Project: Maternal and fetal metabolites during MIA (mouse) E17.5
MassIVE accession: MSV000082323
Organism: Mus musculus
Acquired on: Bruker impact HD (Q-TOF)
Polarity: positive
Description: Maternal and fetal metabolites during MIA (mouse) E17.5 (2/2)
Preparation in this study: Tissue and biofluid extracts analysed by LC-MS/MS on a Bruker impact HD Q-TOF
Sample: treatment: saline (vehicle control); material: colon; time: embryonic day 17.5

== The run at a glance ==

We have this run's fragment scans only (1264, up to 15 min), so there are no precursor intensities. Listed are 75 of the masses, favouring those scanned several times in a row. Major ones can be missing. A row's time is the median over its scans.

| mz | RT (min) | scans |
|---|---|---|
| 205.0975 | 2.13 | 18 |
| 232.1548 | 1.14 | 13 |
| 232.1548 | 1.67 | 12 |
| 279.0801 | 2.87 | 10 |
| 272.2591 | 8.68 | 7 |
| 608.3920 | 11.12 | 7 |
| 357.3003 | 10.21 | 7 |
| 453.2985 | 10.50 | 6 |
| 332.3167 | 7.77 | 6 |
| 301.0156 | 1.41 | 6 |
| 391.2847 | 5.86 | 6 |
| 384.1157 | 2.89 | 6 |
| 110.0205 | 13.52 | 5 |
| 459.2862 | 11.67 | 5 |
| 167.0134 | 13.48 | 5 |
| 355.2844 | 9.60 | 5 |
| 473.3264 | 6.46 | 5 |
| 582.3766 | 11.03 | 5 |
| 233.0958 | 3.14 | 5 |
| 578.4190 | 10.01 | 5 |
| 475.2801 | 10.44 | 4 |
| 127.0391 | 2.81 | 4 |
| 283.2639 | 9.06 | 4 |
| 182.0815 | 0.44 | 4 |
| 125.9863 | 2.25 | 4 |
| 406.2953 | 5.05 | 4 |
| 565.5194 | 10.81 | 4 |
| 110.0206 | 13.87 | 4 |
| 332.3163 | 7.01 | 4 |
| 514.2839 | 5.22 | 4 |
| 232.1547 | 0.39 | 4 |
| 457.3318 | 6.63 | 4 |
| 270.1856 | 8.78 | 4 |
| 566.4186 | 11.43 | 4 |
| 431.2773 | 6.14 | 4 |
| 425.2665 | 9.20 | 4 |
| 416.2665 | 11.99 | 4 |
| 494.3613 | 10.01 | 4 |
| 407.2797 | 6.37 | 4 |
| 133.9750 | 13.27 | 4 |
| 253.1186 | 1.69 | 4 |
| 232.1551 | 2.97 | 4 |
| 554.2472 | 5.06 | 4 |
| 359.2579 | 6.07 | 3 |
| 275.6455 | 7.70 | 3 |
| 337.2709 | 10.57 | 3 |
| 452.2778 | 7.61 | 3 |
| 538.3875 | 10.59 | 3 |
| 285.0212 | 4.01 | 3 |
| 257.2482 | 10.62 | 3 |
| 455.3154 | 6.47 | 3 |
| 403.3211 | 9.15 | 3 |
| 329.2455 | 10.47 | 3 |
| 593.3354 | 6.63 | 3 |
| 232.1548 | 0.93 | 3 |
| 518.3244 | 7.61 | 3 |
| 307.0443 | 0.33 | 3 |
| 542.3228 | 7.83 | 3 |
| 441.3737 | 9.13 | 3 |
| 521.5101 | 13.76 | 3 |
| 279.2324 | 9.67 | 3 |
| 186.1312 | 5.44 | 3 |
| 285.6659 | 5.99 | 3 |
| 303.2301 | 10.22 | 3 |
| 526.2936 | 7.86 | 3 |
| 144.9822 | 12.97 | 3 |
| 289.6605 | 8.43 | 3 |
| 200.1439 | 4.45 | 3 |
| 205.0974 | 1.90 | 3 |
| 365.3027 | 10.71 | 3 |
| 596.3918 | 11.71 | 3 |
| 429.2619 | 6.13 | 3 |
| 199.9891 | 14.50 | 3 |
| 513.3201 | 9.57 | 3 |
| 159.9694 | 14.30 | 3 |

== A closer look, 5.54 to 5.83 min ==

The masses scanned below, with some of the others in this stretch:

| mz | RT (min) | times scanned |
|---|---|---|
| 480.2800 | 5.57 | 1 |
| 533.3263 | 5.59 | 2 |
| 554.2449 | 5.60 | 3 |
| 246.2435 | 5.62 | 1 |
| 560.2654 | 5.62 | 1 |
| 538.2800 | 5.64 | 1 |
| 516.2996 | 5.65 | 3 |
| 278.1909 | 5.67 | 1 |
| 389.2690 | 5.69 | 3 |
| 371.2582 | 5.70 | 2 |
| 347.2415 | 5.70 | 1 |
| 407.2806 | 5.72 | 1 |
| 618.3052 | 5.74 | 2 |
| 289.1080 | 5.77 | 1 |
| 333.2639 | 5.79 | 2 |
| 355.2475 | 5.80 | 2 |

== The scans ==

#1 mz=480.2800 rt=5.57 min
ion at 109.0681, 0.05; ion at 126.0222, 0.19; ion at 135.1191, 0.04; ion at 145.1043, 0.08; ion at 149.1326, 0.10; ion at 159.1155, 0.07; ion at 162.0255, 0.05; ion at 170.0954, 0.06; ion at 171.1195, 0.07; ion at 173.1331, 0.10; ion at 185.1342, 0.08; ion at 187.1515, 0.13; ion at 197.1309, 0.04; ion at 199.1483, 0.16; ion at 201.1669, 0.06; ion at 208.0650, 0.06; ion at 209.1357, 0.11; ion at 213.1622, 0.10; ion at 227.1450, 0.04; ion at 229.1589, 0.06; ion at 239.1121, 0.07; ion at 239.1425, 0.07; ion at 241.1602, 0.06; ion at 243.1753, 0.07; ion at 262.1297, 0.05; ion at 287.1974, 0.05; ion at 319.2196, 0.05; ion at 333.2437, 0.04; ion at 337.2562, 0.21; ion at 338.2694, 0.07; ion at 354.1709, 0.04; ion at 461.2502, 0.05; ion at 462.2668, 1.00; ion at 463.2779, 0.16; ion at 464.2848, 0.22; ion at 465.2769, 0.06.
Ion formula probably C26H42NO5S+. This scan alone may not settle the call.
Peak assignments: m/z 463.2779 C26H41NO4S+•; m/z 462.2668 C26H40NO4S+ loss of H2O; m/z 338.2694 C20H36NO3+; m/z 337.2562 C21H37OS+; m/z 333.2437 C21H33O3+; m/z 243.1753 C17H23O+; m/z 241.1602 C17H21O+; m/z 229.1589 C16H21O+; m/z 209.1357 C13H21S+; m/z 208.0650 C7H14NO4S+; m/z 201.1669 C12H25S+; m/z 199.1483 C15H19+; m/z 187.1515 C11H23S+; m/z 173.1331 C13H17+; m/z 149.1326 C11H17+; m/z 145.1043 C8H17S+; m/z 126.0222 C2H8NO3S+

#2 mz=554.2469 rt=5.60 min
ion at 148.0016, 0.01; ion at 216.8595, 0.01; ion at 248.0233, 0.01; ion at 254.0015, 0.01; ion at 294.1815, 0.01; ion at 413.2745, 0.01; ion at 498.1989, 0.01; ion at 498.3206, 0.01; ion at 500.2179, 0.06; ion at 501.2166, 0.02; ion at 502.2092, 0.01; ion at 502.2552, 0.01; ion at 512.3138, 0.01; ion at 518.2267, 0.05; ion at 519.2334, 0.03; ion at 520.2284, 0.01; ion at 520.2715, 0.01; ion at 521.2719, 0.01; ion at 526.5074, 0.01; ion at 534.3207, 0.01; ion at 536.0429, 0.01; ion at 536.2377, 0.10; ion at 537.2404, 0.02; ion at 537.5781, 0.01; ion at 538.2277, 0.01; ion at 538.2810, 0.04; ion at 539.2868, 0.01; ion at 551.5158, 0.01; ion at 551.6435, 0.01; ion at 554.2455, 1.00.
Mass differences fit H2O to 536.2377, 2 H2O to 518.2267. No formula scored well. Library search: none.

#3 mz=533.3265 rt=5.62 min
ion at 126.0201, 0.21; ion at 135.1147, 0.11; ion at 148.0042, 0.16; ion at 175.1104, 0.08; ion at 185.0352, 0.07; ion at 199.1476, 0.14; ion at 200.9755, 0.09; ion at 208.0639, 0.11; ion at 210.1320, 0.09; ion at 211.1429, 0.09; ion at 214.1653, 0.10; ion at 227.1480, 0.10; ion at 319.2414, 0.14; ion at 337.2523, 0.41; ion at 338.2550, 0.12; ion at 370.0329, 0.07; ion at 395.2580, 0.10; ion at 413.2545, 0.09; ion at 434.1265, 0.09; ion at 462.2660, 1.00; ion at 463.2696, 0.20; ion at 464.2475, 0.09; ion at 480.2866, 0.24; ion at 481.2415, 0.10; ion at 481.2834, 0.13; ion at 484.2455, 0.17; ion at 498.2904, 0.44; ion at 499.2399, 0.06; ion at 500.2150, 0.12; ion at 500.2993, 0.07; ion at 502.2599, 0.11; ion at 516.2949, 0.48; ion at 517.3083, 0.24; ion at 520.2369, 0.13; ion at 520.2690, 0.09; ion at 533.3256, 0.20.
[M+NH4]+ of C26H45NO7S; a weak lead is Taurocholic acid, CC(CCC(=O)NCCS(=O)(=O)O)C1CCC2C3C(O)CC4CC(O)CCC4(C)C3CC(O)C12C or something close to it. Class: Steroids and steroid derivatives. This scan alone may not settle the call.
Candidates for C26H45NO7S [M+NH4]+, with the chance of each: 0.07 Taurocholic acid, CC(CCC(=O)NCCS(=O)(=O)O)C1CCC2C3C(O)CC4CC(O)CCC4(C)C3CC(O)C12C; 0.05 CC(CCC(=O)NCCS(=O)(=O)O)C1CCC2C3(O)CCC4CC(O)CCC4(C)C3CC(O)C12C; 0.04 CC(CCC(=O)NCCS(=O)(=O)O)C1CCC2C3CC(O)C4CC(O)CCC4(C)C3CC(O)C12C; 0.03 taurohyocholic acid, CC(CCC(=O)NCCS(=O)(=O)O)C1CCC2C3C(O)C(O)C4CC(O)CCC4(C)C3CCC12C; 0.81 something else
Peak assignments: m/z 533.3256 C26H49N2O7S+ (precursor); m/z 517.3083 C26H47NO7S+•; m/z 498.2904 C26H44NO6S+ loss of H2O + NH3; m/z 413.2545 C22H37O7+; m/z 395.2580 C18H39N2O5S+; m/z 337.2523 C16H37N2O3S+; m/z 319.2414 C16H35N2O2S+; m/z 227.1480 C13H23OS+; m/z 210.1320 C12H20NS+; m/z 208.0639 C7H14NO4S+

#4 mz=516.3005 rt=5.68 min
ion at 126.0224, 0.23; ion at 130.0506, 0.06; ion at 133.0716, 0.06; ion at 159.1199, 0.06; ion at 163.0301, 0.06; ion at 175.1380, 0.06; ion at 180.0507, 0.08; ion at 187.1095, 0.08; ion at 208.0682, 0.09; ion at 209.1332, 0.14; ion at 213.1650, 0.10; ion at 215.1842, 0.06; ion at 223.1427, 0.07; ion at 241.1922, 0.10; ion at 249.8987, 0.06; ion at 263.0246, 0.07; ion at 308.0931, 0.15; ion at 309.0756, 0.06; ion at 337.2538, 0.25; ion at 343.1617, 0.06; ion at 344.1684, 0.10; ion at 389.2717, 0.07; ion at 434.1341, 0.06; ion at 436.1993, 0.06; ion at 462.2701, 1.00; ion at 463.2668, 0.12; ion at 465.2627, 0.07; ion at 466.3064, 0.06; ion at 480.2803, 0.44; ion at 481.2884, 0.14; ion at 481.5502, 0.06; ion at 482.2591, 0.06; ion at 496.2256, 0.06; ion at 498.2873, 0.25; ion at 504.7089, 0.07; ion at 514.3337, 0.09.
Comes out with scan 3, and together they fit one molecule, C26H45NO7S, as [M+NH4]+ there and [M+H]+ here. So this ion is probably C26H46NO7S+.
Candidates for C26H45NO7S [M+H]+, with the chance of each: 0.14 taurohyocholic acid, CC(CCC(=O)NCCS(=O)(=O)O)C1CCC2C3C(O)C(O)C4CC(O)CCC4(C)C3CCC12C; 0.04 CC(CCC(=O)NCCS(=O)(=O)O)C1CCC2C3(O)CCC4CC(O)CCC4(C)C3CC(O)C12C; 0.82 something else
Peak assignments: m/z 482.2591 C25H40NO6S+; m/z 481.2884 C26H43NO5S+•; m/z 480.2803 C26H42NO5S+ loss of 2 H2O; m/z 462.2701 C26H40NO4S+ loss of 3 H2O; m/z 389.2717 C21H41O4S+; m/z 337.2538 C24H33O+; m/z 215.1842 C13H27S+; m/z 213.1650 C16H21+; m/z 209.1332 C16H17+; m/z 180.0507 C5H10NO6+; m/z 159.1199 C9H19S+; m/z 130.0506 C5H8NO3+; m/z 126.0224 C2H8NO3S+

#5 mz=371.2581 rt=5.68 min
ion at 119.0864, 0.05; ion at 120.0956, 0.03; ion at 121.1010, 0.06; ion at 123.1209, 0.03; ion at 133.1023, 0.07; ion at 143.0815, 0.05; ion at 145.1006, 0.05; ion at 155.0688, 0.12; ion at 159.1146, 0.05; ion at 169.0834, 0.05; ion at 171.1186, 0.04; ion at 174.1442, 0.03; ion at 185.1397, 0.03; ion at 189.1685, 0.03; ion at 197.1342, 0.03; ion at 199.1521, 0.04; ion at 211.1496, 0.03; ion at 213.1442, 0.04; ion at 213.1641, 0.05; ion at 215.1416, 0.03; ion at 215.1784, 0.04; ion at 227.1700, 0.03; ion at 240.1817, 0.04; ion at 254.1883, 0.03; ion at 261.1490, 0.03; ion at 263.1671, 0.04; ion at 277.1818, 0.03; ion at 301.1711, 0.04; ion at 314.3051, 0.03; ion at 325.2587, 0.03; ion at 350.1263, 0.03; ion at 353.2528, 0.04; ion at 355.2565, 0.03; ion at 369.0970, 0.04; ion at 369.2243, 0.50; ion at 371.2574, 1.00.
Ion formula probably C24H35O3+.

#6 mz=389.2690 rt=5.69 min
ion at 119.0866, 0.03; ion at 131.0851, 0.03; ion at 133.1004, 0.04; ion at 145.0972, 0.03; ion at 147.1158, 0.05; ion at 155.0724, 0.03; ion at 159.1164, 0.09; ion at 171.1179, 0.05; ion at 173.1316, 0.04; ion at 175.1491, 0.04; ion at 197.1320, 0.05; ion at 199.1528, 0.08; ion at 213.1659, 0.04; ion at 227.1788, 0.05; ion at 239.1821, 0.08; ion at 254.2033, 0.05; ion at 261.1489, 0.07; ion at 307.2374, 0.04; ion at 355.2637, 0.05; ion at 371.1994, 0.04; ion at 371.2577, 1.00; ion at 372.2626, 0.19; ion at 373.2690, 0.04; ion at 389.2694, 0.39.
Ion C24H37O4+, likely [M+H]+ of C24H36O4; structure open.

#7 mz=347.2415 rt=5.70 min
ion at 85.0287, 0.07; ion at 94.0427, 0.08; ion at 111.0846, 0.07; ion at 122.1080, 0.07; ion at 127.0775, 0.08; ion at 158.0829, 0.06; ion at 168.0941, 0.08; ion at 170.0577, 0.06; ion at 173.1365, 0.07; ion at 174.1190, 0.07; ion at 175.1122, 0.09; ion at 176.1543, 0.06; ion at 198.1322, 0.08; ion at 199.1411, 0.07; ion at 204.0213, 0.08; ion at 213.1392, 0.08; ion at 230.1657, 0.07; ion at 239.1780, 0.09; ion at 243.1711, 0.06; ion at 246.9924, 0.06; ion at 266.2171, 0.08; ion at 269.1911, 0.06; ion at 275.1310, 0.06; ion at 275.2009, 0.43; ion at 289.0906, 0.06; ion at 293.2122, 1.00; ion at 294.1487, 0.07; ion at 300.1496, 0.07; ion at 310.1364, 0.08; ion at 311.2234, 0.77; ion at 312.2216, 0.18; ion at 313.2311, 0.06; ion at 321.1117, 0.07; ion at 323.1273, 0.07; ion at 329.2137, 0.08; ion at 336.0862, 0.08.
Small ions: 85.0287 C4H5O2+. No formula scored well. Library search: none.

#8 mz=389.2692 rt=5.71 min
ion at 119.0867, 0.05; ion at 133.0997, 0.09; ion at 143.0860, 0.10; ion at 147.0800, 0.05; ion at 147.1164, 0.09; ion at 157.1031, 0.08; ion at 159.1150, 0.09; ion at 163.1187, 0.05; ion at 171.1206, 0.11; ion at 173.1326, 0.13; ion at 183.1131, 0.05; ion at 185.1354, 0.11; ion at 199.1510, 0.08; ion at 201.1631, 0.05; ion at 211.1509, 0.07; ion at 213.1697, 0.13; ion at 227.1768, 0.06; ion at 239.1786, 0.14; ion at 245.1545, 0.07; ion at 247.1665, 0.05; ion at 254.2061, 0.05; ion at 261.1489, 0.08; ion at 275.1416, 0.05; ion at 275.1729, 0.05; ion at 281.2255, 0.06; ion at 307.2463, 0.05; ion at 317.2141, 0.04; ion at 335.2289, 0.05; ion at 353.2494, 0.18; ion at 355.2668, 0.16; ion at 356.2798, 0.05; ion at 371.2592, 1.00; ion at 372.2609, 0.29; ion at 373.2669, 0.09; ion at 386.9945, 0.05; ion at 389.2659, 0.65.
Mass differences fit H2O to 371.2592, 2 H2O to 353.2494. Formula candidates: C24H37O4+, score 0.87. Assuming C24H37O4+: peaks explained: 371.2592 C24H35O3+, 353.2494 C24H33O2+, 261.1489 C16H21O3+, 245.1545 C16H21O2+, 173.1326 C13H17+, 147.1164 C11H15+, 147.0800 C10H11O+, 143.0860 C11H11+, 119.0867 C9H11+. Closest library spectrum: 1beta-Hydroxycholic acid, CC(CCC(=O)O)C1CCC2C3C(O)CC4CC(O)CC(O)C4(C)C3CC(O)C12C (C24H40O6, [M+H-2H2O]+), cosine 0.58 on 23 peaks; too weak to name it.

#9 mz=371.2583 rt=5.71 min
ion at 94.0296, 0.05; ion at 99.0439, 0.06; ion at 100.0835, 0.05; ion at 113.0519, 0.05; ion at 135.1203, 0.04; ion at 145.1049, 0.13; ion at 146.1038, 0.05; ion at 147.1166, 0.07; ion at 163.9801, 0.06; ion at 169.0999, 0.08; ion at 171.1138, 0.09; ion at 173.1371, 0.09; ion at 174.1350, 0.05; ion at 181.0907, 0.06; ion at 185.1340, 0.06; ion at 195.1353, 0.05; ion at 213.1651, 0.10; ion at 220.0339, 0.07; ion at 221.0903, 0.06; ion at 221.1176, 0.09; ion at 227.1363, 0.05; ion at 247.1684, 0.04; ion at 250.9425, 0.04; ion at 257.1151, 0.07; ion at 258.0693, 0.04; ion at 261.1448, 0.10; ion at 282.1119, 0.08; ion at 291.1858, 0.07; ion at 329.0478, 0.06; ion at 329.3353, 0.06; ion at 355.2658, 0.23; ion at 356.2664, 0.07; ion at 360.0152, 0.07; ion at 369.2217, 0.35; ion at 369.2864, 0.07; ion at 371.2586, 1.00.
Ion formula probably C24H35O3+.

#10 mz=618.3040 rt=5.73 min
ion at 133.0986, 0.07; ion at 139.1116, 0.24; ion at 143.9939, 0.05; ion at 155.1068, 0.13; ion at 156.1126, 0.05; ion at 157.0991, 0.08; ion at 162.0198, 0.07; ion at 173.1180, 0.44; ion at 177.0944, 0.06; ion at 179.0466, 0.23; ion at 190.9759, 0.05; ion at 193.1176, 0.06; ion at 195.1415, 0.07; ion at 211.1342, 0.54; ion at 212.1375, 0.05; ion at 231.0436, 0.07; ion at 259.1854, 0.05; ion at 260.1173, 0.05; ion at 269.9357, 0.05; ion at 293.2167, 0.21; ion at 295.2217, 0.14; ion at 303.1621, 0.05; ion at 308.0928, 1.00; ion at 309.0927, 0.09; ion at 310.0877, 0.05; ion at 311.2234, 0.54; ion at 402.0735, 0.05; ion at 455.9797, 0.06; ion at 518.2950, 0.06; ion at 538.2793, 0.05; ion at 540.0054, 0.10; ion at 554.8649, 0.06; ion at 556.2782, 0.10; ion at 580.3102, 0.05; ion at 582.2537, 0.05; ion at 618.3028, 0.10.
Small ions: 173.1180 C9H17O3+, 155.1068 C9H15O2+. No formula scored well. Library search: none.

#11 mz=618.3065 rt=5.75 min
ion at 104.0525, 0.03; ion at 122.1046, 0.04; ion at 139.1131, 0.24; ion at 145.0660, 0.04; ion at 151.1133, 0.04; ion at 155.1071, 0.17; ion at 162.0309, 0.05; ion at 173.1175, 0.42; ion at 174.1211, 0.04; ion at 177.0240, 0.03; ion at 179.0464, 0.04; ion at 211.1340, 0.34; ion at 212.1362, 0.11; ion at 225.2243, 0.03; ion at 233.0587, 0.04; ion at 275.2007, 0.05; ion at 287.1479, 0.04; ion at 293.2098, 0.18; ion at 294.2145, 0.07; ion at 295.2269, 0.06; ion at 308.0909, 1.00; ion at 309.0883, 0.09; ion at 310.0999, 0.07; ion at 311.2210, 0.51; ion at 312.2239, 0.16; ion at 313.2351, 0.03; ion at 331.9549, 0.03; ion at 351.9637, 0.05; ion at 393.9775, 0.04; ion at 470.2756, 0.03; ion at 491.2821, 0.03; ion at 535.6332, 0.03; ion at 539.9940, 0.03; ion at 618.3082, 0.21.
Small ions: 173.1175 C9H17O3+, 155.1071 C9H15O2+. No formula scored well. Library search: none.

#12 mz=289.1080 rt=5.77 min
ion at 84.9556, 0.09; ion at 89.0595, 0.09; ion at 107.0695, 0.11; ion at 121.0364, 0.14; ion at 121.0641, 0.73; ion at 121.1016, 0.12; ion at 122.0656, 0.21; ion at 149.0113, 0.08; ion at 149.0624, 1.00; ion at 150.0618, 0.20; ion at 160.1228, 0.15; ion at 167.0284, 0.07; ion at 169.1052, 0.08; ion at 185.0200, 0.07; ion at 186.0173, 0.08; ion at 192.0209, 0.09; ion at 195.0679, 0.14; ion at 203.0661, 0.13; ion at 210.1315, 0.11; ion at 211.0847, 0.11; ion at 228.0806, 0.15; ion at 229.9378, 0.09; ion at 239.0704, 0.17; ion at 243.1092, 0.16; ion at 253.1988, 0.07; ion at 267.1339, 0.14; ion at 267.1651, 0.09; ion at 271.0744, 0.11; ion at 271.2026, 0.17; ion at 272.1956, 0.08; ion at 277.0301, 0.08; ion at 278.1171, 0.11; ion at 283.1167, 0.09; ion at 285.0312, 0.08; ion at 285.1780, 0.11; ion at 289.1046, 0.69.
Small ions: 121.1016 C9H13+, 89.0595 C4H9O2+. No formula scored well. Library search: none.

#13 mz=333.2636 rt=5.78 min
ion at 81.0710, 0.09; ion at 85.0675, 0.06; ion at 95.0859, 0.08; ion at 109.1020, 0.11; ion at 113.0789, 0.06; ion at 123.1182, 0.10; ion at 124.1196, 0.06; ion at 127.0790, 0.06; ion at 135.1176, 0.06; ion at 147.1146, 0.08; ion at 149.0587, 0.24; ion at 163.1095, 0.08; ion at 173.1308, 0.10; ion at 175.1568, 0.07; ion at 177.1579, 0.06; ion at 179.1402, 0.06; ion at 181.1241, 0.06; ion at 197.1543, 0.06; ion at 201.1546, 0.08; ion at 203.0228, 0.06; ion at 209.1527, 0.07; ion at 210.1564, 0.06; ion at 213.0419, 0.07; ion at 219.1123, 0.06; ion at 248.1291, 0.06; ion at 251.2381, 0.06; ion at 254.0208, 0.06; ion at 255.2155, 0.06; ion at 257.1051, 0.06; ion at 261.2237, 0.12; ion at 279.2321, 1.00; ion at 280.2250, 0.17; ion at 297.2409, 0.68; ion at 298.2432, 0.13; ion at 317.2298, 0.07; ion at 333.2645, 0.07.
Ion formula probably C18H37O5+.

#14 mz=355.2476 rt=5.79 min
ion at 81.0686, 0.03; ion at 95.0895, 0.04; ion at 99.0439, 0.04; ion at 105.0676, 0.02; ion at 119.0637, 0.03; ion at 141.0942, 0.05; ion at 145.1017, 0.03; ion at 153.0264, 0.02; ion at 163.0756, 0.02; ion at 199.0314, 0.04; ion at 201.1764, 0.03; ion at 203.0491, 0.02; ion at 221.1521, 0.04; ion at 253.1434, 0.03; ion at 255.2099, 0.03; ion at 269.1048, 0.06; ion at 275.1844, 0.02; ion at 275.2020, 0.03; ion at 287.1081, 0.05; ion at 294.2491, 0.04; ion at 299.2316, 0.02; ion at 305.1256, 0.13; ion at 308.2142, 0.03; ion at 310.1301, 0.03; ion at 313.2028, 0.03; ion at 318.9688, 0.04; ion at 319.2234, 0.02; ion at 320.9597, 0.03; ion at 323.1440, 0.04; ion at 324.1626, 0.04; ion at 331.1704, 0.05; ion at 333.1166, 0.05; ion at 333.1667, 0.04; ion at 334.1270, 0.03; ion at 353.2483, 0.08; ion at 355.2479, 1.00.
Small ions: 145.1017 C11H13+, 99.0439 C5H7O2+. No formula scored well. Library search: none.

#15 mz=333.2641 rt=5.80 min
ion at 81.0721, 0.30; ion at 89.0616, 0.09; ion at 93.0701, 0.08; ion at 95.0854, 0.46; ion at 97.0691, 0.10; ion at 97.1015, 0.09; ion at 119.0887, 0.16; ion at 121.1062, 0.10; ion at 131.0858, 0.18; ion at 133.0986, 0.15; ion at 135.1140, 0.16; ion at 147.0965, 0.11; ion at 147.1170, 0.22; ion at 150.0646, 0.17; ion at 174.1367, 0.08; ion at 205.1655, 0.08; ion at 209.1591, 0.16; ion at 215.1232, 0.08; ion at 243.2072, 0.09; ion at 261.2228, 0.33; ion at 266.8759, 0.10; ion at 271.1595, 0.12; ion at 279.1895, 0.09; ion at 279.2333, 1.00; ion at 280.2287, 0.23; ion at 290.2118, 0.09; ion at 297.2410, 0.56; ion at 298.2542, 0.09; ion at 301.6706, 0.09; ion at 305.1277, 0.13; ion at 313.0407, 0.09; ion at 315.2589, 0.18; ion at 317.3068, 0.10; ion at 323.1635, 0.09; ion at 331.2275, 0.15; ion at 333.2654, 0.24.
Ion C18H37O5+, likely [M+H]+ of C18H36O5; structure open.

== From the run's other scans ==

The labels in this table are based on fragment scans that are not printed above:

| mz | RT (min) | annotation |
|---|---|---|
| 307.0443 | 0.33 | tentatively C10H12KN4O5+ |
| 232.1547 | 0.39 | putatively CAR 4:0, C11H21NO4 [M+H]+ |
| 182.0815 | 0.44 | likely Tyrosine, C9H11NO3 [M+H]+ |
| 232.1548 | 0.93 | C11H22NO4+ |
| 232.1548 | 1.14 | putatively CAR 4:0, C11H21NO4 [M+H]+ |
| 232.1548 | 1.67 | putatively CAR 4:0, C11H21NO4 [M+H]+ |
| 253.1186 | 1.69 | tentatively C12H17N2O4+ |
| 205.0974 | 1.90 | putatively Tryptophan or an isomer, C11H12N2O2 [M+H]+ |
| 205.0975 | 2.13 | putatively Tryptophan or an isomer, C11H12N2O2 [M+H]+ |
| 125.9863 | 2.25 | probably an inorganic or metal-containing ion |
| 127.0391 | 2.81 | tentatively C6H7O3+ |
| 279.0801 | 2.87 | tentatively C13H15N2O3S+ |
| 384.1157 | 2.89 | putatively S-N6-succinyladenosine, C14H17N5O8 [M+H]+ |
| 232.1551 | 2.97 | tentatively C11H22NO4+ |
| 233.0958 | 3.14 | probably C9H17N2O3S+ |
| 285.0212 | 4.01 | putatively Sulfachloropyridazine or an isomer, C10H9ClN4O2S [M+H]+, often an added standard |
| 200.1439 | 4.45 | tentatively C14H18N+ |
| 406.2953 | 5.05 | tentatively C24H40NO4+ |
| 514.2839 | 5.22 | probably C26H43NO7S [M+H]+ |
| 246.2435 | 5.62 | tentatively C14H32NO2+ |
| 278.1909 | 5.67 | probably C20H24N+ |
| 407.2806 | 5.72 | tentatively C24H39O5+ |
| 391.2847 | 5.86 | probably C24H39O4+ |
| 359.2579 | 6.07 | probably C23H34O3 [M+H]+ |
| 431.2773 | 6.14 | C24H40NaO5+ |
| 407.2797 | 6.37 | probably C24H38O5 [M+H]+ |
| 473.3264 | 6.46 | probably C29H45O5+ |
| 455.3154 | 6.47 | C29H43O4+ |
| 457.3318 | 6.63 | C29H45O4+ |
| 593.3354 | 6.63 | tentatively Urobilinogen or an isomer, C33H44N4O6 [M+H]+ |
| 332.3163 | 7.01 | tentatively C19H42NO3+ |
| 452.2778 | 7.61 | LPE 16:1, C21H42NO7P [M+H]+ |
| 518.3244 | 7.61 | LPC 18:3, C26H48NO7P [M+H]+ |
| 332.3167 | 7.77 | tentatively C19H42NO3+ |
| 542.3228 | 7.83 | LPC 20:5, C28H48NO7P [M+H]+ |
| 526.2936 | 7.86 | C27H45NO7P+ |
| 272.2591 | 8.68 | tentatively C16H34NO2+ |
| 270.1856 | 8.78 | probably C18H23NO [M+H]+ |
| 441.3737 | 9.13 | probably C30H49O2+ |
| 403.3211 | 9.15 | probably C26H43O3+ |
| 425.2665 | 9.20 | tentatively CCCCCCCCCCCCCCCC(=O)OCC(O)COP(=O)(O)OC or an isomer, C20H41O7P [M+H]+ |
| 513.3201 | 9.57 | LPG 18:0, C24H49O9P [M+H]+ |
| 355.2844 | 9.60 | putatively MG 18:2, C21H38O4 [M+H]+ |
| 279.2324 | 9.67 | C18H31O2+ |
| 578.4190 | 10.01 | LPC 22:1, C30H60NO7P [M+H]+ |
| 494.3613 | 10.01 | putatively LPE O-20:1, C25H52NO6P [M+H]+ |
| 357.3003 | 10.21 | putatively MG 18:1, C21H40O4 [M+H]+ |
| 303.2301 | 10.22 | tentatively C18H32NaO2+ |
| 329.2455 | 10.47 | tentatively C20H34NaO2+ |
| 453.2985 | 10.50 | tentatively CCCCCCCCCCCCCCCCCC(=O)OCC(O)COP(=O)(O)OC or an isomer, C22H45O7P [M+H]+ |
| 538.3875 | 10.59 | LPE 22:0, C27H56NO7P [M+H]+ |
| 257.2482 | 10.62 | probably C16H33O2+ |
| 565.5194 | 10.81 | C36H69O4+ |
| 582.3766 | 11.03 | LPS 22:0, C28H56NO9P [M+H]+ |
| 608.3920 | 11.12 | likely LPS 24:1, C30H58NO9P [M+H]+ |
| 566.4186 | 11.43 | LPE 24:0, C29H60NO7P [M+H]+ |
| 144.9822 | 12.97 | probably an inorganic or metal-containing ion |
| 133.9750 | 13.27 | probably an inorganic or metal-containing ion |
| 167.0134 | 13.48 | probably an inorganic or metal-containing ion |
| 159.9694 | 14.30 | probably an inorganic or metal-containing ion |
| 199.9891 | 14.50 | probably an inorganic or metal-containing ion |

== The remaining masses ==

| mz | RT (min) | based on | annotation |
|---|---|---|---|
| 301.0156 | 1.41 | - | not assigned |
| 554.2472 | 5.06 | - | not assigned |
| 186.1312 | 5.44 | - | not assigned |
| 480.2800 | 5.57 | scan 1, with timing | probably [M+H-2H2O]+ of the molecule that gives 533.3263 (tentatively Taurocholic acid or an isomer) |
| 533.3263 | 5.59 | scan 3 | tentatively Taurocholic acid or an isomer, C26H45NO7S [M+NH4]+ |
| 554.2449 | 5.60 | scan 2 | not assigned |
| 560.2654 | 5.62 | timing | probably [M+2Na-H]+ of the molecule that gives 533.3263 (tentatively Taurocholic acid or an isomer) |
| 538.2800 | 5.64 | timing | probably [M+Na]+ of the molecule that gives 533.3263 (tentatively Taurocholic acid or an isomer) |
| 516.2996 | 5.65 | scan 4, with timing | probably [M+H]+ of the molecule that gives 533.3263 (tentatively Taurocholic acid or an isomer) |
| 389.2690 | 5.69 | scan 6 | probably C24H36O4 [M+H]+ |
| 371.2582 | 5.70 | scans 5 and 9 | tentatively C24H35O3+ |
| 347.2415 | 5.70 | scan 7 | not assigned |
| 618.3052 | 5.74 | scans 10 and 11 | not assigned |
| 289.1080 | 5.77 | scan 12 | not assigned |
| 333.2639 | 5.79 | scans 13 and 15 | probably C18H36O5 [M+H]+ |
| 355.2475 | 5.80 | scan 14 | not assigned |
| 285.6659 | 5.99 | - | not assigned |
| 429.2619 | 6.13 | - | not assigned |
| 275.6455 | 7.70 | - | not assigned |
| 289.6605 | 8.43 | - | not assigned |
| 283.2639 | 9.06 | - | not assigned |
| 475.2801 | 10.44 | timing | probably [M+Na]+ of the molecule that gives 453.2985 (tentatively CCCCCCCCCCCCCCCCCC(=O)OCC(O)COP(=O)(O)OC or an isomer) |
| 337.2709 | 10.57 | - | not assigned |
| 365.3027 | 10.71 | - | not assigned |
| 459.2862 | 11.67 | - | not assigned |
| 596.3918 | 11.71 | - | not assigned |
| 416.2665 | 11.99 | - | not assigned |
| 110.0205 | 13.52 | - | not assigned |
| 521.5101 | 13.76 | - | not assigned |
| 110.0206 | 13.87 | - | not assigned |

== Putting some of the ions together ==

- At 5.59 min, 5 masses probably come from one molecule, tentatively Taurocholic acid or an isomer (C26H45NO7S): 533.3263 [M+NH4]+, 516.2996 [M+H]+, 538.2800 [M+Na]+, 480.2800 [M+H-2H2O]+ and 560.2654 [M+2Na-H]+.
- At 10.50 min, 2 masses probably come from one molecule, tentatively CCCCCCCCCCCCCCCCCC(=O)OCC(O)COP(=O)(O)OC or an isomer (C22H45O7P): 453.2985 [M+H]+ and 475.2801 [M+Na]+.